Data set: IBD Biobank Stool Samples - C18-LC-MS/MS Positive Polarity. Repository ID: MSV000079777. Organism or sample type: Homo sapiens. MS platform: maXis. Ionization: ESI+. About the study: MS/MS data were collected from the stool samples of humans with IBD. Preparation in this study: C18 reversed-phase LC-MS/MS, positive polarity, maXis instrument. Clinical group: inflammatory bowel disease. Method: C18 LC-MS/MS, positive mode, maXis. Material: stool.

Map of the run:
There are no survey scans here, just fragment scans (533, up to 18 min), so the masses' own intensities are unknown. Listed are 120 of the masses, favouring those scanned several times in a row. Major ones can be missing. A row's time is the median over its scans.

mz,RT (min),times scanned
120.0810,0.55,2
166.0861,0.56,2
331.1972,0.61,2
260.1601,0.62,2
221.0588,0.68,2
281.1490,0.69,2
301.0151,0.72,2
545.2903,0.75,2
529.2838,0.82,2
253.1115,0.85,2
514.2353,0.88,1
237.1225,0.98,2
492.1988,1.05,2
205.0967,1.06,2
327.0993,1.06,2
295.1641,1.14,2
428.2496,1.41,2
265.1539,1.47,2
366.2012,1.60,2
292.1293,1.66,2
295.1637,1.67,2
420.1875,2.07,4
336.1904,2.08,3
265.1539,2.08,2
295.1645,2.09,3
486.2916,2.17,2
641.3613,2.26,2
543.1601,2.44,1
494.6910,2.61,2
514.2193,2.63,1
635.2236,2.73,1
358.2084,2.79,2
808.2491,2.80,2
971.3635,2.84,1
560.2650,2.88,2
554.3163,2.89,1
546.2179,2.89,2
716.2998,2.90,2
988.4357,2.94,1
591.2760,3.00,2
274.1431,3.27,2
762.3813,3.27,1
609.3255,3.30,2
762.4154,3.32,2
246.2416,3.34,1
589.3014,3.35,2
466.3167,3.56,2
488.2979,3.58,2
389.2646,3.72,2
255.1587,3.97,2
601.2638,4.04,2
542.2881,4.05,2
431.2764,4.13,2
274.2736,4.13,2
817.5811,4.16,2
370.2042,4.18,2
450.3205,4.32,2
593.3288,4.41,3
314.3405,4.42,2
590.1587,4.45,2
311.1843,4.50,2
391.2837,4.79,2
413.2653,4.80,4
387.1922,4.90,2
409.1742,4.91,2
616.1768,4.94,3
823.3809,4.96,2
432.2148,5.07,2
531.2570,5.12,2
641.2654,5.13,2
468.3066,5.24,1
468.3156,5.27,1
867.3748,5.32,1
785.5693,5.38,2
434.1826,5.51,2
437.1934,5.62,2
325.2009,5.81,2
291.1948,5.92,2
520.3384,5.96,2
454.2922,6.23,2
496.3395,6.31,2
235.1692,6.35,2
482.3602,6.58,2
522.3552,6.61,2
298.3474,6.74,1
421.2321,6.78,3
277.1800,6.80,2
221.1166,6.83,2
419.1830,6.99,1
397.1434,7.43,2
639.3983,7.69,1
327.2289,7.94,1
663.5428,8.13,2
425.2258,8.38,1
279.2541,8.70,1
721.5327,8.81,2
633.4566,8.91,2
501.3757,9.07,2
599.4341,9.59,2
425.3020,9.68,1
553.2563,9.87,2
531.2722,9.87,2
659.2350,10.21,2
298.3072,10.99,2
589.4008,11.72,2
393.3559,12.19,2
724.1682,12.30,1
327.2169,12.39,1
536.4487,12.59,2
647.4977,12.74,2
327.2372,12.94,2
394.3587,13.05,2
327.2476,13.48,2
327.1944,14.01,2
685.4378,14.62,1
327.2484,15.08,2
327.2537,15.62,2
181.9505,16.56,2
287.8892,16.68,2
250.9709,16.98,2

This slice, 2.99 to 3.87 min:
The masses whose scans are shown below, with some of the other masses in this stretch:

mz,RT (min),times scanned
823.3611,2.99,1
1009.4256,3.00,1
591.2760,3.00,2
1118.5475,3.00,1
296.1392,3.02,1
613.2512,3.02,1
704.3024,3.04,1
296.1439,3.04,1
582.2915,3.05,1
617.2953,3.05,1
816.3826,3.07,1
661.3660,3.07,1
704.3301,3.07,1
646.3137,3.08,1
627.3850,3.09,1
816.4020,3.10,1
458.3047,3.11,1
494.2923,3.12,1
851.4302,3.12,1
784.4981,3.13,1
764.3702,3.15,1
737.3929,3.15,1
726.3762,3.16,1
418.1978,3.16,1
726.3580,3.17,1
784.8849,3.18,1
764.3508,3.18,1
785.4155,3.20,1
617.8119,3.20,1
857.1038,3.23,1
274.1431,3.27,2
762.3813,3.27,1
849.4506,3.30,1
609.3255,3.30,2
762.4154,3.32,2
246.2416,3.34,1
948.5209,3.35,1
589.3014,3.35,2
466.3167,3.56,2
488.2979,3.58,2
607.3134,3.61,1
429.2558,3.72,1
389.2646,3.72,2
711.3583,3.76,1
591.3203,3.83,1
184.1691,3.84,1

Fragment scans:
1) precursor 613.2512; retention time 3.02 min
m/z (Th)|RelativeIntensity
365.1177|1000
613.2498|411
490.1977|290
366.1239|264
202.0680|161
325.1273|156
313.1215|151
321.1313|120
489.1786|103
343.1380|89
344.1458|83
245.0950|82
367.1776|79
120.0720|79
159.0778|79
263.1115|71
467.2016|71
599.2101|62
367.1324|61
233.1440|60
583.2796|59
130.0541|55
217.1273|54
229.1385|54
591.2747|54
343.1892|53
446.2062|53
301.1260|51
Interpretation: Ranked ion formulas (unconfirmed): C33H38N2NaO8+ 0.08. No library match.

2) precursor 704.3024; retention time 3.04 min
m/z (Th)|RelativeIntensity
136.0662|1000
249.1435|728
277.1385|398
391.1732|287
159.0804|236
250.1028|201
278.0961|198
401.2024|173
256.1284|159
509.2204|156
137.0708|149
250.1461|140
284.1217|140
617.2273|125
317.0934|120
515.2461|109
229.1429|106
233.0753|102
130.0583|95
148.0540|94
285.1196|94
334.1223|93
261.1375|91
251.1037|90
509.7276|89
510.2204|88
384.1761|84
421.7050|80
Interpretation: No formula scored well. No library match.

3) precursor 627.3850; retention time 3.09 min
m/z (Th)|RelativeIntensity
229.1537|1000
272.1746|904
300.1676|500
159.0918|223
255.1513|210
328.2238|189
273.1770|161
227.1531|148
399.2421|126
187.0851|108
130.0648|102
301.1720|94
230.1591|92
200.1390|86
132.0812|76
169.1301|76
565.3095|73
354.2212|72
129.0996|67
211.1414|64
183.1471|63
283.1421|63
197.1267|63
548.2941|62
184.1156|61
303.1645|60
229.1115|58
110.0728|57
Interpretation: C33H51N6O6+; most likely C33H50N6O6 as [M+H]+. No structure assigned.
Peak assignments:
130.0648 C9H8N+
132.0812 C9H10N+
159.0918 C10H11N2+
187.0851 C11H11N2O+
197.1267 C10H17N2O2+
200.1390 C9H18N3O2+
227.1531 C15H19N2+
229.1537 C11H21N2O3+
272.1746 C16H22N3O+
283.1421 C17H19N2O2+
303.1645 C12H23N4O5+
565.3095 C30H41N6O5+

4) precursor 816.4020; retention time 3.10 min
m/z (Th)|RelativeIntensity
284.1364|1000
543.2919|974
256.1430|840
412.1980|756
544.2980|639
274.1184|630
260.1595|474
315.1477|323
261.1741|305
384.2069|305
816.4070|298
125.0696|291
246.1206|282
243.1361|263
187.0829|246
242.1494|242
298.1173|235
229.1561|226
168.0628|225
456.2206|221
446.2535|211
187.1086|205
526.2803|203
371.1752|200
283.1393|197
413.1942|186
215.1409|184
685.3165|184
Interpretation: C41H54N9O9+; most likely C41H53N9O9 as [M+H]+. No structure assigned.
Peak assignments:
125.0696 C6H9N2O+
187.0829 C6H11N4O3+
187.1086 C11H13N3+•
229.1561 C14H19N3+•
242.1494 C11H20N3O3+
256.1430 C15H18N3O+
274.1184 C14H16N3O3+
298.1173 C16H16N3O3+
816.4070 C41H54N9O9+ (precursor)

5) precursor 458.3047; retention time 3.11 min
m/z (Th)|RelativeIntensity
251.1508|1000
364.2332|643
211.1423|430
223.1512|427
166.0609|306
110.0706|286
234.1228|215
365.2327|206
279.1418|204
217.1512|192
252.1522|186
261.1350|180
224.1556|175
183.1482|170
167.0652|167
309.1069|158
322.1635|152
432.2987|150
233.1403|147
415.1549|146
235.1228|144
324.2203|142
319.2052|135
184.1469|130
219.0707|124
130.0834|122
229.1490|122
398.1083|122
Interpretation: No formula scored well. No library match.

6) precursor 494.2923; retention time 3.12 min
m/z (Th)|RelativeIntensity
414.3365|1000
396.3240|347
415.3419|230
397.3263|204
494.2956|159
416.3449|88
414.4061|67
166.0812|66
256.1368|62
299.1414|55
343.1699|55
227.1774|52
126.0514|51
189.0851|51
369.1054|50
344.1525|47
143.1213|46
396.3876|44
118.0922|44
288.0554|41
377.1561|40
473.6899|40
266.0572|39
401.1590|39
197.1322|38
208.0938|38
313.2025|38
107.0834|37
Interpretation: Tentative composition C27H44NO5S+. Class: Steroids and steroid derivatives.
Peak assignments:
227.1774 C17H23+
256.1368 C13H22NO2S+
344.1525 C16H26NO5S+ loss of C11H18
396.3240 C27H42NO+ loss of H2O4S
414.3365 C27H44NO2+ loss of SO3
494.2956 C27H44NO5S+ (precursor)

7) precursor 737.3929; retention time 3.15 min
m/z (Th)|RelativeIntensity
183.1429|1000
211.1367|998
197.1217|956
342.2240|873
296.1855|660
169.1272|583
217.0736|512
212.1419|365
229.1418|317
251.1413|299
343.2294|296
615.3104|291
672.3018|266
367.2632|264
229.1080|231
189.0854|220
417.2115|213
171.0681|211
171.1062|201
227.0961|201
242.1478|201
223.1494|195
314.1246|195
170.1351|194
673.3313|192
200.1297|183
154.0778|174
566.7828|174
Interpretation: No formula scored well. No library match.

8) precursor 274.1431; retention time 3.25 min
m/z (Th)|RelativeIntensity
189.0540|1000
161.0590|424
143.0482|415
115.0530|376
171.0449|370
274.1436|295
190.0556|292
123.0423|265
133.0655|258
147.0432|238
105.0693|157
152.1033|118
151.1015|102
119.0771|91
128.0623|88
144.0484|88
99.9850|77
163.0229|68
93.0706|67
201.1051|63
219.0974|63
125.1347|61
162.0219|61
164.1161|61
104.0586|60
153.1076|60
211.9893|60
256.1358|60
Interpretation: Composition C16H20NO3+; not identified further.
Peak assignments:
93.0706 C7H9+ loss of C9H11NO3
105.0693 C8H9+ loss of C8H11NO3
115.0530 C9H7+ loss of C7H13NO3
133.0655 C9H9O+ loss of C7H11NO2
143.0482 C10H7O+ loss of C6H13NO2
147.0432 C9H7O2+ loss of C7H13NO
161.0590 C10H9O2+ loss of C6H11NO
189.0540 C11H9O3+ loss of C5H11N
274.1436 C16H20NO3+ (precursor)

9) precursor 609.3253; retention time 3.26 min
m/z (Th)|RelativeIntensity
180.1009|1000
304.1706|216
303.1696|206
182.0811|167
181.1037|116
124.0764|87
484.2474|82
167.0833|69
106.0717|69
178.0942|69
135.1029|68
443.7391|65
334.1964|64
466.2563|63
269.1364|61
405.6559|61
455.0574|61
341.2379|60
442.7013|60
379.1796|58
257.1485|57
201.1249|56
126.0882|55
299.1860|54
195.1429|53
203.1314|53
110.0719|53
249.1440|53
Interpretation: Tentative composition C33H45N4O7+. This scan alone may not settle the call.
Peak assignments:
124.0764 C7H10NO+
180.1009 C10H14NO2+
182.0811 C9H12NO3+
249.1440 C10H21N2O5+
257.1485 C12H21N2O4+
269.1364 C14H21O5+
303.1696 C17H23N2O3+
304.1706 C21H22NO+
334.1964 C14H28N3O6+
341.2379 C13H33N4O6+
484.2474 C31H34NO4+

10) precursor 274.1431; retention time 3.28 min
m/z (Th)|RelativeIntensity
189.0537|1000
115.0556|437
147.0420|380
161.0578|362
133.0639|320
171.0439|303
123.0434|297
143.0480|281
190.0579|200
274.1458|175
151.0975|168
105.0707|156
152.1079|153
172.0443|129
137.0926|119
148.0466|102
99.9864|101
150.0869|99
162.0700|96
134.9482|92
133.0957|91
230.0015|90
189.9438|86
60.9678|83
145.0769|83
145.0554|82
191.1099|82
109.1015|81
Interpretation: C16H20NO3+; most likely C16H19NO3 as [M+H]+. No structure assigned. This scan alone may not settle the call.
Peak assignments:
105.0707 C8H9+ loss of C8H11NO3
109.1015 C8H13+ loss of C8H7NO3
123.0434 C7H7O2+ loss of C9H13NO
133.0639 C9H9O+ loss of C7H11NO2
143.0480 C10H7O+ loss of C6H13NO2
151.0975 C9H13NO+•
171.0439 C11H7O2+ loss of C5H13NO
189.0537 C11H9O3+ loss of C5H11N
274.1458 C16H20NO3+ (precursor)
Possible structures for C16H19NO3 [M+H]+ (probability):
O=C(C=CC=Cc1ccc(O)c(O)c1)N1CCCCC1 14%
something else 86%

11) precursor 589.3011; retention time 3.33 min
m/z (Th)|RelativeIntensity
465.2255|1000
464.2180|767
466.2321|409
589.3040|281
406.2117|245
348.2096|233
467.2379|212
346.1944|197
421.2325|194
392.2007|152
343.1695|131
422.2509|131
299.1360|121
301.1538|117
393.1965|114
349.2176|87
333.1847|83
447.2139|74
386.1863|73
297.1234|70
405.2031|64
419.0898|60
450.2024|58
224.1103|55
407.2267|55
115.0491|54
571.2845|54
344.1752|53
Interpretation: C33H41N4O6+; most likely C33H40N4O6 as [M+H]+. No structure assigned.
Peak assignments:
115.0491 C4H7N2O2+
297.1234 C17H17N2O3+
301.1538 C17H21N2O3+
333.1847 C23H25O2+
343.1695 C24H23O2+
346.1944 C15H28N3O6+
348.2096 C15H30N3O6+
349.2176 C24H29O2+
386.1863 C24H24N3O2+
392.2007 C28H26NO+ loss of C5H15N3O5
393.1965 C27H25N2O+ loss of C6H16N2O5
406.2117 C24H28N3O3+ loss of C9H13NO3
407.2267 C20H31N4O5+ loss of C13H10O
421.2325 C22H33N2O6+ loss of C11H8N2
422.2509 C23H36NO6+ loss of C10H5N3
447.2139 C28H31O5+ loss of C5H10N4O
465.2255 C28H33O6+ loss of C5H8N4
466.2321 C26H32N3O5+ loss of C7H9NO
467.2379 C28H35O6+ loss of C5H6N4
589.3040 C33H41N4O6+ (precursor)
Possible structures for C33H40N4O6 [M+H]+ (probability):
CC=C1C(=CC2=NC(=Cc3[nH]c(CC4NC(=O)C(CC)=C4C)c(C)c3CCC(=O)O)C(CCC(=O)O)=C2C)NC(=O)C1C (in silico) 13%
something else 87%

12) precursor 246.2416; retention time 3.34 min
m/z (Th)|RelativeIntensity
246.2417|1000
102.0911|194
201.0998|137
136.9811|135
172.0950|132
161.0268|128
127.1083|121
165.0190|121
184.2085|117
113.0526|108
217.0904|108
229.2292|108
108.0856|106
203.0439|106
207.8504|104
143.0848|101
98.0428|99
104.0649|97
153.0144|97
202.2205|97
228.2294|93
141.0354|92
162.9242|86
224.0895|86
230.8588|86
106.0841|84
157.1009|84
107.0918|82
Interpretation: Tentative composition C14H32NO2+. Much of the strong signal is not assigned to this ion.

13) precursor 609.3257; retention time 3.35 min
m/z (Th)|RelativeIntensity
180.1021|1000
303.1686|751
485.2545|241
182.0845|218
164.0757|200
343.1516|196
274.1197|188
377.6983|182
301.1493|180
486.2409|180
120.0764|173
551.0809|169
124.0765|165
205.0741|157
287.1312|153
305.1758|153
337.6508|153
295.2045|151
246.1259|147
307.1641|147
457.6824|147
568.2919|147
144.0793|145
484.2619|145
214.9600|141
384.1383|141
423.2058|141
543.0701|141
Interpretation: Tentative composition C33H45N4O7+. This scan alone may not settle the call.
Peak assignments:
120.0764 C3H10N3O2+
144.0793 C10H10N+
180.1021 C10H14NO2+
182.0845 C12H10N2+•
205.0741 C14H9N2+
246.1259 C18H16N+
287.1312 C20H17NO+•
295.2045 C21H27O+
301.1493 C12H21N4O5+
303.1686 C17H23N2O3+
307.1641 C16H23N2O4+
423.2058 C25H29NO5+•
486.2409 C31H34O5+•

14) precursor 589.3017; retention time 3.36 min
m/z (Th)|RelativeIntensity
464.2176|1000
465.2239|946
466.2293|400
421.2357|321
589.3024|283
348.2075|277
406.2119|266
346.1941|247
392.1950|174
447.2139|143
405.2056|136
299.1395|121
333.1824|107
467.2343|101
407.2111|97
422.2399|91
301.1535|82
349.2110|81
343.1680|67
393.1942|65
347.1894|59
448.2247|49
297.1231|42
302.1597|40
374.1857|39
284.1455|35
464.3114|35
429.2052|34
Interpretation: C33H41N4O6+; most likely C33H40N4O6 as [M+H]+. No structure assigned.
Peak assignments:
297.1231 C17H17N2O3+
299.1395 C17H19N2O3+
301.1535 C17H21N2O3+
333.1824 C23H25O2+
343.1680 C24H23O2+
346.1941 C15H28N3O6+
347.1894 C14H27N4O6+
348.2075 C22H26N3O+
392.1950 C23H26N3O3+ loss of C10H15NO3
393.1942 C27H25N2O+ loss of C6H16N2O5
405.2056 C26H29O4+ loss of C7H12N4O2
406.2119 C24H28N3O3+ loss of C9H13NO3
407.2111 C28H27N2O+ loss of C5H14N2O5
447.2139 C28H31O5+ loss of C5H10N4O
465.2239 C28H33O6+ loss of C5H8N4
589.3024 C33H41N4O6+ (precursor)
Possible structures for C33H40N4O6 [M+H]+ (probability):
CC=C1C(=CC2=NC(=Cc3[nH]c(CC4NC(=O)C(CC)=C4C)c(C)c3CCC(=O)O)C(CCC(=O)O)=C2C)NC(=O)C1C (in silico) 13%
something else 87%

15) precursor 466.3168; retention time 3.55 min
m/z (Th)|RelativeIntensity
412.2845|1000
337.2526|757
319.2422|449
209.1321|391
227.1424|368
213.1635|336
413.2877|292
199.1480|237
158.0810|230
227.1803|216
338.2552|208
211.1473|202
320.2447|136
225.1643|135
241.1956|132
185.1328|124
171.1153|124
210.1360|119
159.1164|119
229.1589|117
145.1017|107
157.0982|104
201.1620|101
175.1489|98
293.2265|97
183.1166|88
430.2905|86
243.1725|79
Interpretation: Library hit: glycocholic acid; C26H43NO6; [M+H]+; CC(CCC(=O)NCC(=O)O)C1CCC2C3C(O)CC4CC(O)CCC4(C)C3CC(O)C12C.
Peak assignments:
145.1017 C11H13+
158.0810 C7H12NO3+
159.1164 C12H15+
171.1153 C13H15+
183.1166 C14H15+
185.1328 C14H17+
199.1480 C15H19+
201.1620 C15H21+
209.1321 C16H17+
211.1473 C16H19+
213.1635 C16H21+
225.1643 C17H21+
227.1424 C16H19O+
227.1803 C17H23+
229.1589 C16H21O+
241.1956 C18H25+
243.1725 C17H23O+
319.2422 C24H31+
337.2526 C24H33O+
412.2845 C26H38NO3+ loss of 3 H2O

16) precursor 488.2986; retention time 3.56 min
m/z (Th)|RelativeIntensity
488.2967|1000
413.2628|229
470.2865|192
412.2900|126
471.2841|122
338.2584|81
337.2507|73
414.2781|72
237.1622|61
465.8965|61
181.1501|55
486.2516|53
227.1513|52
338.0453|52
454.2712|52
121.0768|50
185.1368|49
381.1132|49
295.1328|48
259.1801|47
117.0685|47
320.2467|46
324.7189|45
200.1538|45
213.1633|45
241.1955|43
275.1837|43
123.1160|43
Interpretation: Comes out with scan 15, and the two masses fit one molecule, C26H43NO6, as [M+H]+ there and [M+Na]+ here. [M+Na]+ of C26H43NO6; a weak lead is glycocholic acid, CC(CCC(=O)NCC(=O)O)C1CCC2C3C(O)CC4CC(O)CCC4(C)C3CC(O)C12C or something close to it.

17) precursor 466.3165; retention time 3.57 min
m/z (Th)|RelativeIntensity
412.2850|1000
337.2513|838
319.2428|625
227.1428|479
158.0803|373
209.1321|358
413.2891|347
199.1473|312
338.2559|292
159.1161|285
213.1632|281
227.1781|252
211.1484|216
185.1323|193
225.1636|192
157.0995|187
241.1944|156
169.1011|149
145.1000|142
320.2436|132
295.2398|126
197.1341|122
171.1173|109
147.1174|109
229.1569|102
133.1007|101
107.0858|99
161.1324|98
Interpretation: Level 2: glycocholic acid | C26H43NO6 | [M+H]+ | C(=O)(O)CNC(=O)CCC(C)C1CCC2C3C(O)CC4CC(O)CCC4(C)C3CC(O)C12C.
Peak assignments:
107.0858 C8H11+
133.1007 C10H13+
145.1000 C11H13+
147.1174 C11H15+
157.0995 C12H13+
158.0803 C7H12NO3+
159.1161 C12H15+
161.1324 C12H17+
169.1011 C13H13+
171.1173 C13H15+
185.1323 C14H17+
199.1473 C15H19+
209.1321 C16H17+
211.1484 C16H19+
213.1632 C16H21+
225.1636 C17H21+
227.1428 C16H19O+
227.1781 C17H23+
229.1569 C16H21O+
241.1944 C18H25+
319.2428 C24H31+
337.2513 C24H33O+
412.2850 C26H38NO3+ loss of 3 H2O

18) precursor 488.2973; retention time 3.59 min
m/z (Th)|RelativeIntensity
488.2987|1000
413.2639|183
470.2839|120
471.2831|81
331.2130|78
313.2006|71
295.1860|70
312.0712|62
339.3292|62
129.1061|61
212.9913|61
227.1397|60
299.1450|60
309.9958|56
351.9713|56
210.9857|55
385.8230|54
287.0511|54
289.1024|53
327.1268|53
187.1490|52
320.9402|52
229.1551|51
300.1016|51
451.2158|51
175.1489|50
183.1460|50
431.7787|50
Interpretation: Appears at about the same time as scan 15, and the two masses fit one molecule, C26H43NO6, as [M+H]+ there and [M+Na]+ here. That would make the ion C26H43NNaO6+.

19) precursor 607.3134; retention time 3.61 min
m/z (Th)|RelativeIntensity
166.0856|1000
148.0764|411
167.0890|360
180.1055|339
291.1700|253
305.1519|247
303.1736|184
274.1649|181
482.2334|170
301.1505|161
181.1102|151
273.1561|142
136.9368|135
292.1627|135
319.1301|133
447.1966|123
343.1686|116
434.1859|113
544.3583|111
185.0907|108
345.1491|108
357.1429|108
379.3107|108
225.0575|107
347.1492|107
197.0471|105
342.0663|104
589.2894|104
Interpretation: Tentative composition C33H43N4O7+. This scan alone may not settle the call.
Peak assignments:
166.0856 C9H12NO2+
185.0907 C8H13N2O3+
197.0471 C12H7NO2+•
274.1649 C13H24NO5+
291.1700 C16H23N2O3+
292.1627 C15H22N3O3+
301.1505 C12H21N4O5+
303.1736 C22H23O+
305.1519 C21H21O2+
343.1686 C24H23O2+
345.1491 C23H21O3+
357.1429 C19H21N2O5+
379.3107 C26H39N2+
434.1859 C30H26O3+•
447.1966 C31H27O3+
482.2334 C31H32NO4+

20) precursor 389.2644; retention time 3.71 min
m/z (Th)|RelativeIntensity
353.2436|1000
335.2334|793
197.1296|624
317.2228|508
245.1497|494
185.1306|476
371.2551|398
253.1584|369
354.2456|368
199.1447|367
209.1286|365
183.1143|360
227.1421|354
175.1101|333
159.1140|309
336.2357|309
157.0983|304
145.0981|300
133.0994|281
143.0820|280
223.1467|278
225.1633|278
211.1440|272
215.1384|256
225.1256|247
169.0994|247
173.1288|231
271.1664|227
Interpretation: Composition C24H37O4+; not identified further. This scan alone may not settle the call. Much of the strong signal is not assigned to this ion.

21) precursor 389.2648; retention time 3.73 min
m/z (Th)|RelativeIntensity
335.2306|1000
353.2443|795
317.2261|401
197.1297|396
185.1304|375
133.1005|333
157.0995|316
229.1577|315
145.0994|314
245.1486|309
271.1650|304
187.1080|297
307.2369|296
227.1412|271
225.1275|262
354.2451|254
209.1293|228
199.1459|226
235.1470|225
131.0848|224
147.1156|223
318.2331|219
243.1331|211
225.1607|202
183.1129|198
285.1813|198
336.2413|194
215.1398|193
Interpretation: Composition C24H37O4+; not identified further. This scan alone may not settle the call. Much of the strong signal is not assigned to this ion.

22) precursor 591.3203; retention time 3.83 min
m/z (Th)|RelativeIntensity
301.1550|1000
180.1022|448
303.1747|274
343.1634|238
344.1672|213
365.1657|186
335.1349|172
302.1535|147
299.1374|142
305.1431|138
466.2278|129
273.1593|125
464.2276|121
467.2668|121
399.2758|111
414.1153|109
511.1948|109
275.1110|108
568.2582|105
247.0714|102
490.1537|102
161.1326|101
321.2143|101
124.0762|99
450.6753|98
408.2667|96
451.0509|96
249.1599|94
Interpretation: Fragments with one fitting formula: 161.1326 C12H17+, 124.0762 C7H10NO+. No formula scored well. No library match.

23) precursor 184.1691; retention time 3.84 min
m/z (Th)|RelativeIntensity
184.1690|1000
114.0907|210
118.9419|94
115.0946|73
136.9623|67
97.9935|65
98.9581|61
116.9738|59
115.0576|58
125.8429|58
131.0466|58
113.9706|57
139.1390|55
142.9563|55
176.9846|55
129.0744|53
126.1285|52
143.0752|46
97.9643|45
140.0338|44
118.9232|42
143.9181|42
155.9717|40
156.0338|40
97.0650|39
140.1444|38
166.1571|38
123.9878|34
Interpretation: C11H22NO+; most likely C11H21NO as [M+H]+. No structure assigned.

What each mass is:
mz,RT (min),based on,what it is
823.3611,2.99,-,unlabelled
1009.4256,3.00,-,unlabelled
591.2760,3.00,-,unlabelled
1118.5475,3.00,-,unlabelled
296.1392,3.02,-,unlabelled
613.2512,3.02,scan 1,unlabelled
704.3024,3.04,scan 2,unlabelled
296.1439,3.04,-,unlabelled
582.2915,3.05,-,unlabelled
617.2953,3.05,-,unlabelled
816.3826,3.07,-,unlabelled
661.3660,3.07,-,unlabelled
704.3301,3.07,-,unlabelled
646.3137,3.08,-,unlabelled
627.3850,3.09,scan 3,probably C33H50N6O6 [M+H]+
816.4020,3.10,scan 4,probably C41H53N9O9 [M+H]+
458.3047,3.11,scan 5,unlabelled
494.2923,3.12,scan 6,tentatively C27H44NO5S+
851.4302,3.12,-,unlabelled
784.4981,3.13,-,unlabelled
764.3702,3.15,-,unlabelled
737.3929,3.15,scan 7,unlabelled
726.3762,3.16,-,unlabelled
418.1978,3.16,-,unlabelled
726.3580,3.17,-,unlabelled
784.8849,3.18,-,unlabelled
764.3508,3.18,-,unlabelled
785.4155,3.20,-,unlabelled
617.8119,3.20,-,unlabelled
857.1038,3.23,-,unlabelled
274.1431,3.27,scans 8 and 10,probably C16H19NO3 [M+H]+
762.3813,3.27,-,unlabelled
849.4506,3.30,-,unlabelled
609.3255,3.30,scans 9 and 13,tentatively C33H45N4O7+
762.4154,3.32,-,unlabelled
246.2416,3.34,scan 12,tentatively C14H32NO2+ (the spectrum may be mixed)
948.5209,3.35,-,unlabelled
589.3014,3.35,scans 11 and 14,probably C33H40N4O6 [M+H]+
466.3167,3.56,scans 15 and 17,"putatively glycocholic acid, C26H43NO6 [M+H]+"
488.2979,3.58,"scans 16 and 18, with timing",probably [M+Na]+ of the molecule that gives 466.3167 (putatively glycocholic acid)
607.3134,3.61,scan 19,tentatively C33H43N4O7+
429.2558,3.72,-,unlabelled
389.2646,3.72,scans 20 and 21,probably C24H37O4+ (the spectrum may be mixed)
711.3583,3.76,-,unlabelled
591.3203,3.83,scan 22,unlabelled
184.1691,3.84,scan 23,probably C11H21NO [M+H]+

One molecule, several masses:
- At 3.56 min, 2 masses probably come from one molecule, putatively glycocholic acid (C26H43NO6): 466.3167 [M+H]+ and 488.2979 [M+Na]+.